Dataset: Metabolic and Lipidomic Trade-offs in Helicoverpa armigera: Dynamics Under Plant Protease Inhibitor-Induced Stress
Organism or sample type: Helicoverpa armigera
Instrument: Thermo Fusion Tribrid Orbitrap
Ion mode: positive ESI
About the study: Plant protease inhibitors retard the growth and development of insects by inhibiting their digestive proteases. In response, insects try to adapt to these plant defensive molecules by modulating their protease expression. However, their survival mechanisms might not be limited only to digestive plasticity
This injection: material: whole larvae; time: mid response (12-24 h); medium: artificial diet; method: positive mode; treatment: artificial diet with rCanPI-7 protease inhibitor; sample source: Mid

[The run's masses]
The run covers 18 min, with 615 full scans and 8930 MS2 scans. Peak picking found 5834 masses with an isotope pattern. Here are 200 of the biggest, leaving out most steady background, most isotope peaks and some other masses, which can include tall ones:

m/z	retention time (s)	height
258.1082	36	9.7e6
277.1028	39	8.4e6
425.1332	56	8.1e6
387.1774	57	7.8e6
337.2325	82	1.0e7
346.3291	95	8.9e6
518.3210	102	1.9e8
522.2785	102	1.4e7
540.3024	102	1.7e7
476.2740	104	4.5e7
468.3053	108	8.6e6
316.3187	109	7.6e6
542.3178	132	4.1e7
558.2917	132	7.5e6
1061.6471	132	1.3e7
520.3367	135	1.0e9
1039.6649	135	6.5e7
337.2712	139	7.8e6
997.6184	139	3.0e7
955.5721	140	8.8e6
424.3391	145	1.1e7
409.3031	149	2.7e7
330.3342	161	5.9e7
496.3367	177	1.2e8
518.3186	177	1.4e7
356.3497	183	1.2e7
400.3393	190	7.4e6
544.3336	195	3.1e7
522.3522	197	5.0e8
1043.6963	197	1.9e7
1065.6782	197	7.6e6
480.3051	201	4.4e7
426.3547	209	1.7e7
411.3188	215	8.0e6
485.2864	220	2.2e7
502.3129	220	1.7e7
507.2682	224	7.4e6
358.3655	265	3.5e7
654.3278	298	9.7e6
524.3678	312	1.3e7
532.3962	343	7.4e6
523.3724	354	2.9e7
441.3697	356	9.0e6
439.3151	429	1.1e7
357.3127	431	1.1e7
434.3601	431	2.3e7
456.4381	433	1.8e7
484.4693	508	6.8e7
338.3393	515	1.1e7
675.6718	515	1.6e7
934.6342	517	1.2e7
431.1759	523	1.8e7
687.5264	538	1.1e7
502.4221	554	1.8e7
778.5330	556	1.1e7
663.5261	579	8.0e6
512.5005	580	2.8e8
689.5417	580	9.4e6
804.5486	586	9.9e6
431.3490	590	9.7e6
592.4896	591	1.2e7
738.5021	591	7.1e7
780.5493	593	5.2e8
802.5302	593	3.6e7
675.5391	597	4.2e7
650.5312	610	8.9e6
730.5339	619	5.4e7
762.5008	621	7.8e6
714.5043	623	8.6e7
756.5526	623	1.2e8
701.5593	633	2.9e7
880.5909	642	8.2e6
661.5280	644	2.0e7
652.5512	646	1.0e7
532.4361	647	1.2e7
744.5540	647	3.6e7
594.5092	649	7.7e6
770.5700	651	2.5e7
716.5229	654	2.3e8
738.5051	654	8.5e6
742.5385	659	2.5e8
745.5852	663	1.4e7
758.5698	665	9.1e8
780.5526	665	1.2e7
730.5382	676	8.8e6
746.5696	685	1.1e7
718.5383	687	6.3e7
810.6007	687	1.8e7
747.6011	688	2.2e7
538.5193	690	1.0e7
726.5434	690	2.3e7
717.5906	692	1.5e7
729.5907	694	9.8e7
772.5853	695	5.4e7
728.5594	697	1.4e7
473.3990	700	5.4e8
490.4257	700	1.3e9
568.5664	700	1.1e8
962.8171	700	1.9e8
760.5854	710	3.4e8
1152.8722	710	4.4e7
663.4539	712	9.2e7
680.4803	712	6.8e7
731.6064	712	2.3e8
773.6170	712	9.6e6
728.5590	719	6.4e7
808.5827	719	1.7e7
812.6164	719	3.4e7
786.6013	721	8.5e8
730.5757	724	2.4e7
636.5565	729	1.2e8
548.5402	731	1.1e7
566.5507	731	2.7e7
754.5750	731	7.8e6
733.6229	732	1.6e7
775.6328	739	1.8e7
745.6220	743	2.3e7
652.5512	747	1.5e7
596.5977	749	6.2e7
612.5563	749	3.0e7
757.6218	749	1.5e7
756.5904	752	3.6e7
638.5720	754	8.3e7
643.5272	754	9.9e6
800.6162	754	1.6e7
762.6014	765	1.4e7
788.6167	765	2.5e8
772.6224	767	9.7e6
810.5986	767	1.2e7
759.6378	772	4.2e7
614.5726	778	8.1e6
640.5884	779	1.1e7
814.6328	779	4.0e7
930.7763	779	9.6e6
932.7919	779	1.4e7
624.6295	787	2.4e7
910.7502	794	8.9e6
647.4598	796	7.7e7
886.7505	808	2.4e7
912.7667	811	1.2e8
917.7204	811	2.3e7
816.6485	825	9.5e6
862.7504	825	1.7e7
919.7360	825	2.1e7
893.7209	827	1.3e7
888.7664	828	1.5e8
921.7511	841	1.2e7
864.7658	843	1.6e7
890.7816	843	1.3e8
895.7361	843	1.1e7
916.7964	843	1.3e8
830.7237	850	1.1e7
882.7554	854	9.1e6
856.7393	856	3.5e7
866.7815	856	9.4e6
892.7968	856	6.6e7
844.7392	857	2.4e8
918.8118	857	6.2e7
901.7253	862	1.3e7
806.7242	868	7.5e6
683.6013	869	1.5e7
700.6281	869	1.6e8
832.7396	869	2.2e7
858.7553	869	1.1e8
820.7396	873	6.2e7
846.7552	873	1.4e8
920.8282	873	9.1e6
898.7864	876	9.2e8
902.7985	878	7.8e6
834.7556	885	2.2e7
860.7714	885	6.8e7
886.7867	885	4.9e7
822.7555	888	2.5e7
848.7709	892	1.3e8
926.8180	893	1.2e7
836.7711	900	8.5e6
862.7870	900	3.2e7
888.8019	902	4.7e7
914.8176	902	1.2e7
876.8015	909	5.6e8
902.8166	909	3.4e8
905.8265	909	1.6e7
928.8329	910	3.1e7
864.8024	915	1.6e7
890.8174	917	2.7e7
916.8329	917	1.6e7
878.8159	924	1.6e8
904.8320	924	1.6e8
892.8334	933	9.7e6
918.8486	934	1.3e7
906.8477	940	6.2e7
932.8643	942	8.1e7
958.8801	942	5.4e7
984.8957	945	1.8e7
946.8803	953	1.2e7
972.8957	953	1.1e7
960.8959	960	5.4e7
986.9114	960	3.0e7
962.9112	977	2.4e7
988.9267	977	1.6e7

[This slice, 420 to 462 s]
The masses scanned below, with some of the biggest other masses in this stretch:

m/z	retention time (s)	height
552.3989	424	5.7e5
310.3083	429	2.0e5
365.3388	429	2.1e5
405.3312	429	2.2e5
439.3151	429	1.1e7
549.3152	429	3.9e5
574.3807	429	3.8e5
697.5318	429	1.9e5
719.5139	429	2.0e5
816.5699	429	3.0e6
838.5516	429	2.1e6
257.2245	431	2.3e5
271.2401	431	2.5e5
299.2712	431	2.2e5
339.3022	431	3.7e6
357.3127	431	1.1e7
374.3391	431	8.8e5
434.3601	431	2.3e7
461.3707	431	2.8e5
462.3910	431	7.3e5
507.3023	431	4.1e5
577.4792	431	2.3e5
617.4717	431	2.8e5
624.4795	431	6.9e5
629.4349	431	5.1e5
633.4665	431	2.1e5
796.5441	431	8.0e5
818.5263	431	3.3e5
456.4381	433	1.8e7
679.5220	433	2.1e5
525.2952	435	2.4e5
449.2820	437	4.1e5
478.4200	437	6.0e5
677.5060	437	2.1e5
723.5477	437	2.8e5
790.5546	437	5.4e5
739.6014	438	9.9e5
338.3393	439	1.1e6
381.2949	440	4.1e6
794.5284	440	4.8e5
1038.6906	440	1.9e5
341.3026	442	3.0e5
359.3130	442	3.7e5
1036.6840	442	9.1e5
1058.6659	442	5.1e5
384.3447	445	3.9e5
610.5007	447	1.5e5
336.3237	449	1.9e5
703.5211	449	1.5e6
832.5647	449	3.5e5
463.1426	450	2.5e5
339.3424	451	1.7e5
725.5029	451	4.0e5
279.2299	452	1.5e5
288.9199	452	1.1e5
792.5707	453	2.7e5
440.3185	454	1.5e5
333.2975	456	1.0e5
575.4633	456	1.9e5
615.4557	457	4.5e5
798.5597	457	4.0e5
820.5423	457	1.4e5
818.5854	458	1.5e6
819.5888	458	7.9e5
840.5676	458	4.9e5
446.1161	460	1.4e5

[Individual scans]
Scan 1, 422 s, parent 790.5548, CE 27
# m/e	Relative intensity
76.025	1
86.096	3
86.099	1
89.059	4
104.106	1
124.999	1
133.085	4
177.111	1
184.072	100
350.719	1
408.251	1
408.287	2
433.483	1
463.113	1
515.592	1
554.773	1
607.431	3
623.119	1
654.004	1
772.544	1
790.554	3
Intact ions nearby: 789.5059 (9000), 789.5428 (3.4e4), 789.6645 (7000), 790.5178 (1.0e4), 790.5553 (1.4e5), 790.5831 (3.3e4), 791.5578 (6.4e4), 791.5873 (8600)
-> Ion C42H81NO10P+, likely [M+H]+ of C42H80NO10P; structure open. Confidence 0.91. Class: Glycerophospholipids.
Assigned peaks: m/z 790.554 C42H81NO10P+ (precursor); m/z 184.072 C5H15NO4P+

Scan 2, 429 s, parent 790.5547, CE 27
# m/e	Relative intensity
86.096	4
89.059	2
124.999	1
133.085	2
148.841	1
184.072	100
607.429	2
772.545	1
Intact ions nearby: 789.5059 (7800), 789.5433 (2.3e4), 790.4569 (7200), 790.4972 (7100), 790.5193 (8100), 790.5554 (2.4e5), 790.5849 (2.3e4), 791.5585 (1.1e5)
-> Ion C42H81NO10P+, likely [M+H]+ of C42H80NO10P; structure open. Confidence 0.93. Class: Glycerophospholipids.
Assigned peaks: m/z 184.072 C5H15NO4P+

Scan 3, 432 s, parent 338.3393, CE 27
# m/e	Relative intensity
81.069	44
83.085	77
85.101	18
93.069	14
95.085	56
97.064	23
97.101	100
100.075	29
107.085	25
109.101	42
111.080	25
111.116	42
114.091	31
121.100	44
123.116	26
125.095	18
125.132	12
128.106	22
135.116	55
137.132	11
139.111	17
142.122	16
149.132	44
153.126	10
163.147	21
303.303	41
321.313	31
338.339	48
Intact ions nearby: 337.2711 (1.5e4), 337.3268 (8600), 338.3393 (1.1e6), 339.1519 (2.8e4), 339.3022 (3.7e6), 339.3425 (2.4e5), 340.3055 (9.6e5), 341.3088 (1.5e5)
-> The ion is C22H44NO+. Confidence 1.00. Class: Fatty Acyls. May be an in-source fragment.
Assigned peaks: m/z 338.339 C22H44NO+ (precursor); m/z 321.313 C22H41O+ (loss of NH3); m/z 303.303 C22H39+ (loss of H2O + NH3); m/z 163.147 C12H19+; m/z 153.126 C10H17O+; m/z 149.132 C11H17+; m/z 142.122 C8H16NO+; m/z 139.111 C9H15O+; m/z 137.132 C10H17+; m/z 135.116 C10H15+; m/z 128.106 C7H14NO+; m/z 125.132 C9H17+; m/z 125.095 C8H13O+; m/z 123.116 C9H15+; m/z 121.100 C9H13+; m/z 114.091 C6H12NO+; m/z 111.116 C8H15+; m/z 111.080 C7H11O+; m/z 109.101 C8H13+; m/z 107.085 C8H11+; m/z 100.075 C5H10NO+; m/z 97.101 C7H13+; m/z 97.064 C6H9O+; m/z 95.085 C7H11+; m/z 93.069 C7H9+; m/z 85.101 C6H13+; m/z 83.085 C6H11+; m/z 81.069 C6H9+

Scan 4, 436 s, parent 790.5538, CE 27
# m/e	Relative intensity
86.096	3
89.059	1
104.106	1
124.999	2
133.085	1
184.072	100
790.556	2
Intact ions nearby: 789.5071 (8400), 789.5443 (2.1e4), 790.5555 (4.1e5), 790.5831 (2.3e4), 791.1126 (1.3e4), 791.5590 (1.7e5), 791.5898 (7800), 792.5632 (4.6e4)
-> Ion C42H81NO10P+, likely [M+H]+ of C42H80NO10P; structure open. Confidence 0.94. Class: Glycerophospholipids.
Assigned peaks: m/z 790.556 C42H81NO10P+ (precursor); m/z 184.072 C5H15NO4P+

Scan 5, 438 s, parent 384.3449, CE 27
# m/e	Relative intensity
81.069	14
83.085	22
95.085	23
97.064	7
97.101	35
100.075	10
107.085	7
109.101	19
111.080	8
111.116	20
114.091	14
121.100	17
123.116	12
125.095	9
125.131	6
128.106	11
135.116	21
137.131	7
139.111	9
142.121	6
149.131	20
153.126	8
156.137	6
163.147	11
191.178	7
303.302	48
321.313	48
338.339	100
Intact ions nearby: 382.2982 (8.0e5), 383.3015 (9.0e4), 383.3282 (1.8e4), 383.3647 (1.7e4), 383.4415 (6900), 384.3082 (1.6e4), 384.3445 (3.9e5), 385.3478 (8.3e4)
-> Ion C23H46NO3+, likely [M+H]+ of C23H45NO3; structure open. Confidence 0.93.
Assigned peaks: m/z 338.339 C22H44NO+ (loss of CH2O2); m/z 321.313 C22H41O+ (loss of CH5NO2); m/z 303.302 C22H39+; m/z 191.178 C14H23+; m/z 163.147 C12H19+; m/z 156.137 C9H18NO+; m/z 153.126 C10H17O+; m/z 149.131 C11H17+; m/z 142.121 C8H16NO+; m/z 139.111 C9H15O+; m/z 137.131 C10H17+; m/z 135.116 C10H15+; m/z 128.106 C7H14NO+; m/z 125.131 C9H17+; m/z 125.095 C8H13O+; m/z 123.116 C9H15+; m/z 121.100 C9H13+; m/z 114.091 C6H12NO+; m/z 111.116 C8H15+; m/z 111.080 C7H11O+; m/z 109.101 C8H13+; m/z 107.085 C8H11+; m/z 100.075 C5H10NO+; m/z 97.101 C7H13+; m/z 97.064 C6H9O+; m/z 95.085 C7H11+; m/z 83.085 C6H11+; m/z 81.069 C6H9+
Candidates for C23H45NO3 [M+H]+, with the chance of each: 23-amino-23-oxotricosanoic acid, NC(=O)CCCCCCCCCCCCCCCCCCCCCC(=O)O: 0.13; something else: 0.87

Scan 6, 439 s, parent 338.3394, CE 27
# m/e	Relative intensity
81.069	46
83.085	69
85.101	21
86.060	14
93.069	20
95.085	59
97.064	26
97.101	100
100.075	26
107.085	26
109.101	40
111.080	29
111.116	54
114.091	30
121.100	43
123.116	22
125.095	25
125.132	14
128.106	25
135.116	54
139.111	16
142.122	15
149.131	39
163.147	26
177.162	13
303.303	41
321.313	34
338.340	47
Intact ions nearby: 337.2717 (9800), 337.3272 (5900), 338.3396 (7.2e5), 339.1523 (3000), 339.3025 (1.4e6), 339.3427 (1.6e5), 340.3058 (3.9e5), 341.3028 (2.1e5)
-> The ion is C22H44NO+. May be an in-source fragment. Confidence 1.00.
Assigned peaks: m/z 338.340 C22H44NO+ (precursor); m/z 321.313 C22H41O+ (loss of NH3); m/z 303.303 C22H39+ (loss of H2O + NH3); m/z 177.162 C13H21+; m/z 163.147 C12H19+; m/z 149.131 C11H17+; m/z 142.122 C8H16NO+; m/z 139.111 C9H15O+; m/z 135.116 C10H15+; m/z 128.106 C7H14NO+; m/z 125.132 C9H17+; m/z 125.095 C8H13O+; m/z 123.116 C9H15+; m/z 121.100 C9H13+; m/z 114.091 C6H12NO+; m/z 111.116 C8H15+; m/z 111.080 C7H11O+; m/z 109.101 C8H13+; m/z 107.085 C8H11+; m/z 100.075 C5H10NO+; m/z 97.101 C7H13+; m/z 97.064 C6H9O+; m/z 95.085 C7H11+; m/z 93.069 C7H9+; m/z 86.060 C4H8NO+; m/z 85.101 C6H13+; m/z 83.085 C6H11+; m/z 81.069 C6H9+

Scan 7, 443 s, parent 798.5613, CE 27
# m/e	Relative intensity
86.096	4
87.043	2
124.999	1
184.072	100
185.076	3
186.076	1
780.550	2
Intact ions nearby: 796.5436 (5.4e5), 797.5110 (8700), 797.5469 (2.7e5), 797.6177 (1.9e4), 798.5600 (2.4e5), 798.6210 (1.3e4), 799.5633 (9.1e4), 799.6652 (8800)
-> [M+H]+ of PC 36:4;O, C44H80NO9P. Confidence 0.98.
Assigned peaks: m/z 184.072 C5H15NO4P+

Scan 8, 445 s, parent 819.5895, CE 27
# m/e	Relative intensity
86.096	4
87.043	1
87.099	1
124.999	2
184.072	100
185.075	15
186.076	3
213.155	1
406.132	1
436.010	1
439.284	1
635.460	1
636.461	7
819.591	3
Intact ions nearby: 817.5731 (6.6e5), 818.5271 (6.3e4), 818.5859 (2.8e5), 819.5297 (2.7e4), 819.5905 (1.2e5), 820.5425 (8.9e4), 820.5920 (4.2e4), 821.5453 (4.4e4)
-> Likely the lipid PC 36:2;O2 (C44H84NO10P, [M+H]+). The selected precursor is its M+1 isotope peak. Confidence 0.74.

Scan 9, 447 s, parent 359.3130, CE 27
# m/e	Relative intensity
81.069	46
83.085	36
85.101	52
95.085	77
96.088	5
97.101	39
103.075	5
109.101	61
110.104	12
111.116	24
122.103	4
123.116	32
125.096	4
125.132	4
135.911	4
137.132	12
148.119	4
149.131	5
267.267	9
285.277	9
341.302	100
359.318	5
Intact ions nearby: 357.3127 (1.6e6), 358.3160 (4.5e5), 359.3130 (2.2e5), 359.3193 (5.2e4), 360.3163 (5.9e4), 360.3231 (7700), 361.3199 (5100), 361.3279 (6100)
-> Tentative: MG 18:0 (C21H42O4, [M+H]+).
Assigned peaks: m/z 341.302 C21H41O3+ (loss of H2O); m/z 285.277 C18H37O2+ (loss of C3H6O2); m/z 267.267 C18H35O+ (loss of C3H8O3); m/z 137.132 C10H17+; m/z 125.132 C9H17+; m/z 123.116 C9H15+; m/z 111.116 C8H15+; m/z 109.101 C8H13+; m/z 103.075 C5H11O2+; m/z 97.101 C7H13+; m/z 95.085 C7H11+; m/z 85.101 C6H13+; m/z 83.085 C6H11+; m/z 81.069 C6H9+

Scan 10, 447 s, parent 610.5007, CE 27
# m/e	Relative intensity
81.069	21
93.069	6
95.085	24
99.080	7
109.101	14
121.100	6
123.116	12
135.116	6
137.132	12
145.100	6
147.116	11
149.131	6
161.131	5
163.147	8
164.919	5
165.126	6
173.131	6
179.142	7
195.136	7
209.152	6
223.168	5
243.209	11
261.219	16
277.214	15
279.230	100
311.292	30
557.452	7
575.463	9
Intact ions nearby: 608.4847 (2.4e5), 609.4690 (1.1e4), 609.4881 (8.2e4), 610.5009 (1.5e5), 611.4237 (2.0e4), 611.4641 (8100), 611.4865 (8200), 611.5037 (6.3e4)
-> Ion formula probably C36H68NO6+. Confidence 0.55.
Assigned peaks: m/z 575.463 C36H63O5+ (loss of H2O + NH3); m/z 557.452 C36H61O4+ (loss of 2 H2O + NH3); m/z 311.292 C20H39O2+; m/z 279.230 C18H31O2+; m/z 277.214 C18H29O2+; m/z 261.219 C18H29O+; m/z 243.209 C18H27+; m/z 223.168 C14H23O2+; m/z 209.152 C13H21O2+; m/z 195.136 C12H19O2+; m/z 179.142 C12H19O+; m/z 173.131 C13H17+; m/z 165.126 C11H17O+; m/z 163.147 C12H19+; m/z 161.131 C12H17+; m/z 149.131 C11H17+; m/z 147.116 C11H15+; m/z 145.100 C11H13+; m/z 137.132 C10H17+; m/z 135.116 C10H15+; m/z 123.116 C9H15+; m/z 121.100 C9H13+; m/z 109.101 C8H13+; m/z 99.080 C6H11O+; m/z 95.085 C7H11+; m/z 93.069 C7H9+; m/z 81.069 C6H9+

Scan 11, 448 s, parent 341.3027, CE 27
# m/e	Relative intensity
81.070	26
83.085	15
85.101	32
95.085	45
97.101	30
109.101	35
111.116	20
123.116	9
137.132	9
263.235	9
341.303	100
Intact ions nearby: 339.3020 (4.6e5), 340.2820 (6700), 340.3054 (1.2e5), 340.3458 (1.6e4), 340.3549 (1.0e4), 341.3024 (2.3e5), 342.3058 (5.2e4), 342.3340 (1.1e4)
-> Comes out with scan 9, and the two masses fit one molecule, C21H42O4, as [M+H]+ there and [M+H-H2O]+ here. Likely the lipid MG 18:0 (C21H42O4, [M+H-H2O]+). Confidence 0.71.
Assigned peaks: m/z 341.303 C21H41O3+ (precursor); m/z 263.235 C18H31O+; m/z 137.132 C10H17+; m/z 123.116 C9H15+; m/z 111.116 C8H15+; m/z 109.101 C8H13+; m/z 97.101 C7H13+; m/z 95.085 C7H11+; m/z 85.101 C6H13+; m/z 83.085 C6H11+; m/z 81.070 C6H9+

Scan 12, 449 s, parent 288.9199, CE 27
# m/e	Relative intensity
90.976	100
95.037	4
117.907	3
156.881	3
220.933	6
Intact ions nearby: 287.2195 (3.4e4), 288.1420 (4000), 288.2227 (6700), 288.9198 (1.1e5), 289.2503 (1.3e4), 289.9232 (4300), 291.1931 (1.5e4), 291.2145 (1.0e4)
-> Likely inorganic or metal-containing ion. Confidence 0.65.

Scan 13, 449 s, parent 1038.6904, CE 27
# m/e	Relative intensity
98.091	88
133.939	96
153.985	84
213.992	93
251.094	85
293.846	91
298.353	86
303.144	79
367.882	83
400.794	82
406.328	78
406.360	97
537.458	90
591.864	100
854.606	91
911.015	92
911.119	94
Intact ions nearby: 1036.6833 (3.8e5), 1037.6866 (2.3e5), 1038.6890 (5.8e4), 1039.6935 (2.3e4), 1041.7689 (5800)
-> Ion formula probably C53H94N7O13+. The selected precursor is its M+2 isotope peak.

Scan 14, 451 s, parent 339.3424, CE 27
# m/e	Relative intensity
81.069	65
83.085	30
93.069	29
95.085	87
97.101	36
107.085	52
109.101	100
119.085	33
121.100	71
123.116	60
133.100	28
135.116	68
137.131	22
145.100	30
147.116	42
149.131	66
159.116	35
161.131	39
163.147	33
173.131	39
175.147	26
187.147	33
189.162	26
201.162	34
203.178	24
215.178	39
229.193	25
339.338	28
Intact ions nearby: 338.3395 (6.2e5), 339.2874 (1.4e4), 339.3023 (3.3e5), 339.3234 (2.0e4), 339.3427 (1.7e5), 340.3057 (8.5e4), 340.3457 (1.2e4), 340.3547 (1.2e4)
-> By mass alone: 137.131 C10H17+, 135.116 C10H15+, 133.100 C10H13+, 123.116 C9H15+, 121.100 C9H13+, 119.085 C9H11+, 109.101 C8H13+, 107.085 C8H11+, 97.101 C7H13+, 95.085 C7H11+, 93.069 C7H9+, 83.085 C6H11+, 81.069 C6H9+. Formula: undetermined. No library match. The spectrum may be mixed.

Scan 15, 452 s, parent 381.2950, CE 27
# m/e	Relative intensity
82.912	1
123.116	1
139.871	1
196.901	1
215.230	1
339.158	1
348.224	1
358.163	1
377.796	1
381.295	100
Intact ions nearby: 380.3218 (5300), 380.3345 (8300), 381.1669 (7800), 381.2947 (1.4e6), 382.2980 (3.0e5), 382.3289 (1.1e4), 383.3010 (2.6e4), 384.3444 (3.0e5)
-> Appears at about the same time as scan 9, and the two masses fit one molecule, C21H42O4, as [M+H]+ there and [M+Na]+ here. That would make the ion C21H42NaO4+.

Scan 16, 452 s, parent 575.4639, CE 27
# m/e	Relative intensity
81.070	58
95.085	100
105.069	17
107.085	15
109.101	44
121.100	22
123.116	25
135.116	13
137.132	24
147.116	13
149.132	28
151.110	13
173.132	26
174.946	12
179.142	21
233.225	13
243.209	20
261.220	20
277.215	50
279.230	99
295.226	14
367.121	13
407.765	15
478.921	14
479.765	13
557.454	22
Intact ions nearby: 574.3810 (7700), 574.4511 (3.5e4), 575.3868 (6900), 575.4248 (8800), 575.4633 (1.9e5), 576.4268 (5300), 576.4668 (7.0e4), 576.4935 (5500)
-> Ion formula probably C36H63O5+. Confidence 0.69.
Assigned peaks: m/z 557.454 C36H61O4+ (loss of H2O); m/z 295.226 C18H31O3+; m/z 279.230 C18H31O2+; m/z 277.215 C18H29O2+; m/z 261.220 C18H29O+; m/z 243.209 C18H27+; m/z 233.225 C17H29+; m/z 179.142 C12H19O+; m/z 173.132 C13H17+; m/z 151.110 C10H15O+; m/z 149.132 C11H17+; m/z 147.116 C11H15+; m/z 137.132 C10H17+; m/z 135.116 C10H15+; m/z 123.116 C9H15+; m/z 121.100 C9H13+; m/z 109.101 C8H13+; m/z 107.085 C8H11+; m/z 105.069 C8H9+; m/z 95.085 C7H11+; m/z 81.070 C6H9+

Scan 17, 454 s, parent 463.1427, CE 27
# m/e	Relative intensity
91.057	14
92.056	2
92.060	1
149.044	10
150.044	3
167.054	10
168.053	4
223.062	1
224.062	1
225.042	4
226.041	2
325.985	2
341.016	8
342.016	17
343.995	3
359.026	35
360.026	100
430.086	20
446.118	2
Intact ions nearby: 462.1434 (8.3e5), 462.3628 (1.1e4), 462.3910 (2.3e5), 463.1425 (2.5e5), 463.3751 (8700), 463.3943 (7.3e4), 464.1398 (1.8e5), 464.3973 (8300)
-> Likely siloxane background ion. This scan alone may not settle the call. Confidence 0.93.

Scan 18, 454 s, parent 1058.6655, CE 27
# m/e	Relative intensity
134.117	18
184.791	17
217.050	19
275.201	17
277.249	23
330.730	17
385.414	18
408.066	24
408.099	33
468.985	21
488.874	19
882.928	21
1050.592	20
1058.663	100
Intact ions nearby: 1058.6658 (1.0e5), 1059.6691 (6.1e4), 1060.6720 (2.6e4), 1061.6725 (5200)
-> Ion formula probably C53H93N7NaO13+. This scan alone may not settle the call. Confidence 0.70.
Assigned peaks: m/z 1058.663 C53H93N7NaO13+ (precursor); m/z 385.414 C24H53N2O+; m/z 275.201 C18H27O2+; m/z 134.117 C6H16NO2+

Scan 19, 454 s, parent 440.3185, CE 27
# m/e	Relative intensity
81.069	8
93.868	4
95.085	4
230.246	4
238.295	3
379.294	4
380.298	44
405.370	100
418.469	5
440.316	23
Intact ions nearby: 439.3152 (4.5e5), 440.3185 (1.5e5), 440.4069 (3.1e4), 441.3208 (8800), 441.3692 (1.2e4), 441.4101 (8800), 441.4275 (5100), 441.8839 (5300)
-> Ion formula probably C27H44NaO3+. The selected precursor is its M+1 isotope peak.

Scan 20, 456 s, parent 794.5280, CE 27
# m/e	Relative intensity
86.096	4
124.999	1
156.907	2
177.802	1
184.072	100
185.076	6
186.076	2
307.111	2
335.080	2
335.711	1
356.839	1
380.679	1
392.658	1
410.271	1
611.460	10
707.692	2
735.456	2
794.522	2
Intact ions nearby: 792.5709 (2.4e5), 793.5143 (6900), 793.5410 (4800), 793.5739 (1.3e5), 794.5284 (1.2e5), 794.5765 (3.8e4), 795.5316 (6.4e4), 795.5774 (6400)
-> Likely the lipid PC 36:6;O (C44H76NO9P, [M+H]+). Confidence 0.83.
Assigned peaks: m/z 794.522 C44H77NO9P+ (precursor); m/z 184.072 C5H15NO4P+

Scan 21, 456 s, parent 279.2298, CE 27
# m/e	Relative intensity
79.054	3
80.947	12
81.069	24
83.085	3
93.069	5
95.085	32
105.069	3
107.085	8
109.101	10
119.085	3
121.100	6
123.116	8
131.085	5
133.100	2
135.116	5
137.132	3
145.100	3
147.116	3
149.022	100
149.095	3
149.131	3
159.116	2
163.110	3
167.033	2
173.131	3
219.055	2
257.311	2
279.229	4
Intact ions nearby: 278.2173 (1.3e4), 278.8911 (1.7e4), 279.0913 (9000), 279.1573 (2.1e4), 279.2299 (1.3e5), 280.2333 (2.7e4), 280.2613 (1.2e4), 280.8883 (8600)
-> Ion formula probably C18H31O2+. Some main peaks are unassigned, so the spectrum may be mixed.

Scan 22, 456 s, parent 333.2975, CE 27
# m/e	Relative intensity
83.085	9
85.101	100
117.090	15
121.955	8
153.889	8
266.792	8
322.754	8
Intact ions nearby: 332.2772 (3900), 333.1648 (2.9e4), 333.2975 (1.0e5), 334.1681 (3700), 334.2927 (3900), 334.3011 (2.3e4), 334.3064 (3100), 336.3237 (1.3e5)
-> Ion formula probably C19H41O4+. Confidence 0.74.
Assigned peaks: m/z 117.090 C6H13O2+; m/z 85.101 C6H13+; m/z 83.085 C6H11+
Candidates for C19H40O4 [M+H]+, with the chance of each: 1-[1-(1-decoxypropan-2-yloxy)propan-2-yloxy]propan-2-ol, CCCCCCCCCCOCC(C)OCC(C)OCC(C)O: 0.10; something else: 0.90

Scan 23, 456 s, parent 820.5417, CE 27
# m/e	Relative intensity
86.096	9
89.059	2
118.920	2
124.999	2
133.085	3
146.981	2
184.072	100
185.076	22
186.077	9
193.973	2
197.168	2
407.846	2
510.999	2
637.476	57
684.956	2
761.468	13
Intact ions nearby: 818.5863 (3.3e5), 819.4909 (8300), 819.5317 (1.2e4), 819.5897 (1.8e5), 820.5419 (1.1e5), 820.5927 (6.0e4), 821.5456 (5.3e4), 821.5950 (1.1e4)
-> This mass peaks at the same time as that of scan 7, and the two masses fit one molecule, C44H80NO9P, as [M+H]+ there and [M+Na]+ here. Going by this scan only: Precursor loses C3H9N to 761.468. By mass alone: 86.096 C5H12N+. Formula: undetermined. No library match.

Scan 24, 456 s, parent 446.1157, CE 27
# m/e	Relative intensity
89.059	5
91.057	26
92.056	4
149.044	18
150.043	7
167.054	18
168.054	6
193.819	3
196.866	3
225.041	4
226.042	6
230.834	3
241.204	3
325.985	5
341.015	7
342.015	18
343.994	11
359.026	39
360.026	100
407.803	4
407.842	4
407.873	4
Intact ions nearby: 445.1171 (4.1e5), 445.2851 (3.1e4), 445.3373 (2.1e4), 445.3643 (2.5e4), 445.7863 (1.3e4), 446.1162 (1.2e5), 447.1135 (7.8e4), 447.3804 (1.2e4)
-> Formula: undetermined. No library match. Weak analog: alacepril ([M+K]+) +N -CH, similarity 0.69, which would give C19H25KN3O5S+.

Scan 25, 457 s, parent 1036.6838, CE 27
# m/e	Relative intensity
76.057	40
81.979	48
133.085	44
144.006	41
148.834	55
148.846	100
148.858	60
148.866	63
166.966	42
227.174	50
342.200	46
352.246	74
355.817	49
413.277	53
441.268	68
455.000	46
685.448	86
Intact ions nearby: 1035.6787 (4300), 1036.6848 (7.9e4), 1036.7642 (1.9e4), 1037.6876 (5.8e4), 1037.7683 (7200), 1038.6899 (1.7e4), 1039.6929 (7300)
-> The ion is C53H94N7O13+. Confidence 0.97. Class: Peptidomimetics. This scan alone may not settle the call.
Assigned peaks: m/z 227.174 C12H23N2O2+

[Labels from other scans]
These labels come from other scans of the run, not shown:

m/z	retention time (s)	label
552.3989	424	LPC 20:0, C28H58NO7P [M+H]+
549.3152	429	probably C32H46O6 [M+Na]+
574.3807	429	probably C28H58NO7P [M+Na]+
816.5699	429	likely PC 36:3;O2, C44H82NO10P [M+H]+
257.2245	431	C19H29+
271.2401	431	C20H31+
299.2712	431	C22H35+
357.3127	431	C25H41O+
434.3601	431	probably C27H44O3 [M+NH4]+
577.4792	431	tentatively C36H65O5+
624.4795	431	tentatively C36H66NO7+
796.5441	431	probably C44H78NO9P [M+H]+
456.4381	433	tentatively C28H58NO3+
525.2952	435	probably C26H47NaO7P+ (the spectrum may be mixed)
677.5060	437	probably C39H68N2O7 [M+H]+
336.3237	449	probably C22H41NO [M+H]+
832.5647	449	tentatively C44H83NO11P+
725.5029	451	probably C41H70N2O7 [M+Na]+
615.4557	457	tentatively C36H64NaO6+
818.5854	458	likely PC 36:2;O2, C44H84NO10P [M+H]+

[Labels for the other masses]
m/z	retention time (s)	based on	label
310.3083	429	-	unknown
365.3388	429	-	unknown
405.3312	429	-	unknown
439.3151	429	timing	probably [M+Na]+ of the molecule that gives 434.3601 (C27H44O3)
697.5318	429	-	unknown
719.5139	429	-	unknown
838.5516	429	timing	probably [M+Na]+ of the molecule that gives 816.5699 (likely PC 36:3;O2)
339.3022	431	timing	probably [M+H-H2O]+ of the molecule that gives 357.3127 (C25H40O)
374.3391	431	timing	probably [M+NH4]+ of the molecule that gives 357.3127 (C25H40O)
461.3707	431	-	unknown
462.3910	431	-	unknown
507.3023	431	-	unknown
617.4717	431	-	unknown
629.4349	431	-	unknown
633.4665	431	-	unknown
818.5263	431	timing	probably [M+Na]+ of the molecule that gives 796.5441 (C44H78NO9P)
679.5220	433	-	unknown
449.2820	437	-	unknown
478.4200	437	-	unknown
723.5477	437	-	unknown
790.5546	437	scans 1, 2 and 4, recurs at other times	probably C42H80NO10P [M+H]+ (perhaps background, or a peak's tail)
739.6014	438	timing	probably [2M+Na]+ of the molecule that gives 341.3026 (likely MG 18:0)
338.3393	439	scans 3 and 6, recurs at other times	C22H44NO+ (perhaps background, or a peak's tail)
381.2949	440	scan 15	probably C21H42NaO4+
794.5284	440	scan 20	likely PC 36:6;O, C44H76NO9P [M+H]+
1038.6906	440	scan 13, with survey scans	probably an isotope peak of 1036.6840
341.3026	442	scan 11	likely MG 18:0, C21H42O4 [M+H-H2O]+
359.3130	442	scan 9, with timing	probably [M+H]+ of the molecule that gives 341.3026 (likely MG 18:0)
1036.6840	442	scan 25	probably C53H94N7O13+
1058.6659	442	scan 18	tentatively C53H93N7NaO13+
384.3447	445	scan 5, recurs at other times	probably C23H45NO3 [M+H]+ (perhaps background, or a peak's tail)
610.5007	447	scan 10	tentatively C36H68NO6+
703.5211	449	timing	probably [M+H]+ of the molecule that gives 725.5029 (C41H70N2O7)
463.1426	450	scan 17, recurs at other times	probably a siloxane background ion (perhaps background, or a peak's tail)
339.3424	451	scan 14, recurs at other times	unknown (perhaps background, or a peak's tail)
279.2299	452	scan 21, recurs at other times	tentatively C18H31O2+ (the spectrum may be mixed) (perhaps background, or a peak's tail)
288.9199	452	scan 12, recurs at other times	probably an inorganic or metal-containing ion (perhaps background, or a peak's tail)
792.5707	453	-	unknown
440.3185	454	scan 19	perhaps an isotope peak of C27H44NaO3+
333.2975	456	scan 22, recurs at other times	tentatively C19H41O4+ (perhaps background, or a peak's tail)
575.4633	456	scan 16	tentatively C36H63O5+
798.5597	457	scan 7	PC 36:4;O, C44H80NO9P [M+H]+
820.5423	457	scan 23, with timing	probably [M+Na]+ of the molecule that gives 798.5597 (PC 36:4;O)
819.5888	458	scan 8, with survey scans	probably an isotope peak of 818.5854
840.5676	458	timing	probably [M+Na]+ of the molecule that gives 818.5854 (likely PC 36:2;O2)
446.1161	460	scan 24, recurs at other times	unknown (perhaps background, or a peak's tail)

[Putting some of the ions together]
- At 429 s, 2 masses probably come from one molecule, likely PC 36:3;O2 (C44H82NO10P): 816.5699 [M+H]+ and 838.5516 [M+Na]+.
- At 431 s, 2 masses probably come from one molecule, C27H44O3: 434.3601 [M+NH4]+ and 439.3151 [M+Na]+.
- At 431 s, 2 masses probably come from one molecule, C44H78NO9P: 796.5441 [M+H]+ and 818.5263 [M+Na]+.
- At 431 s, 3 masses probably come from one molecule, C25H40O: 357.3127 [M+H]+, 374.3391 [M+NH4]+ and 339.3022 [M+H-H2O]+.
- At 442 s, 3 masses probably come from one molecule, likely MG 18:0 (C21H42O4): 341.3026 [M+H-H2O]+, 359.3130 [M+H]+ and 739.6014 [2M+Na]+.
- At 451 s, 2 masses probably come from one molecule, C41H70N2O7: 725.5029 [M+Na]+ and 703.5211 [M+H]+.
- At 457 s, 2 masses probably come from one molecule, PC 36:4;O (C44H80NO9P): 798.5597 [M+H]+ and 820.5423 [M+Na]+.
- At 458 s, 2 masses probably come from one molecule, likely PC 36:2;O2 (C44H84NO10P): 818.5854 [M+H]+ and 840.5676 [M+Na]+.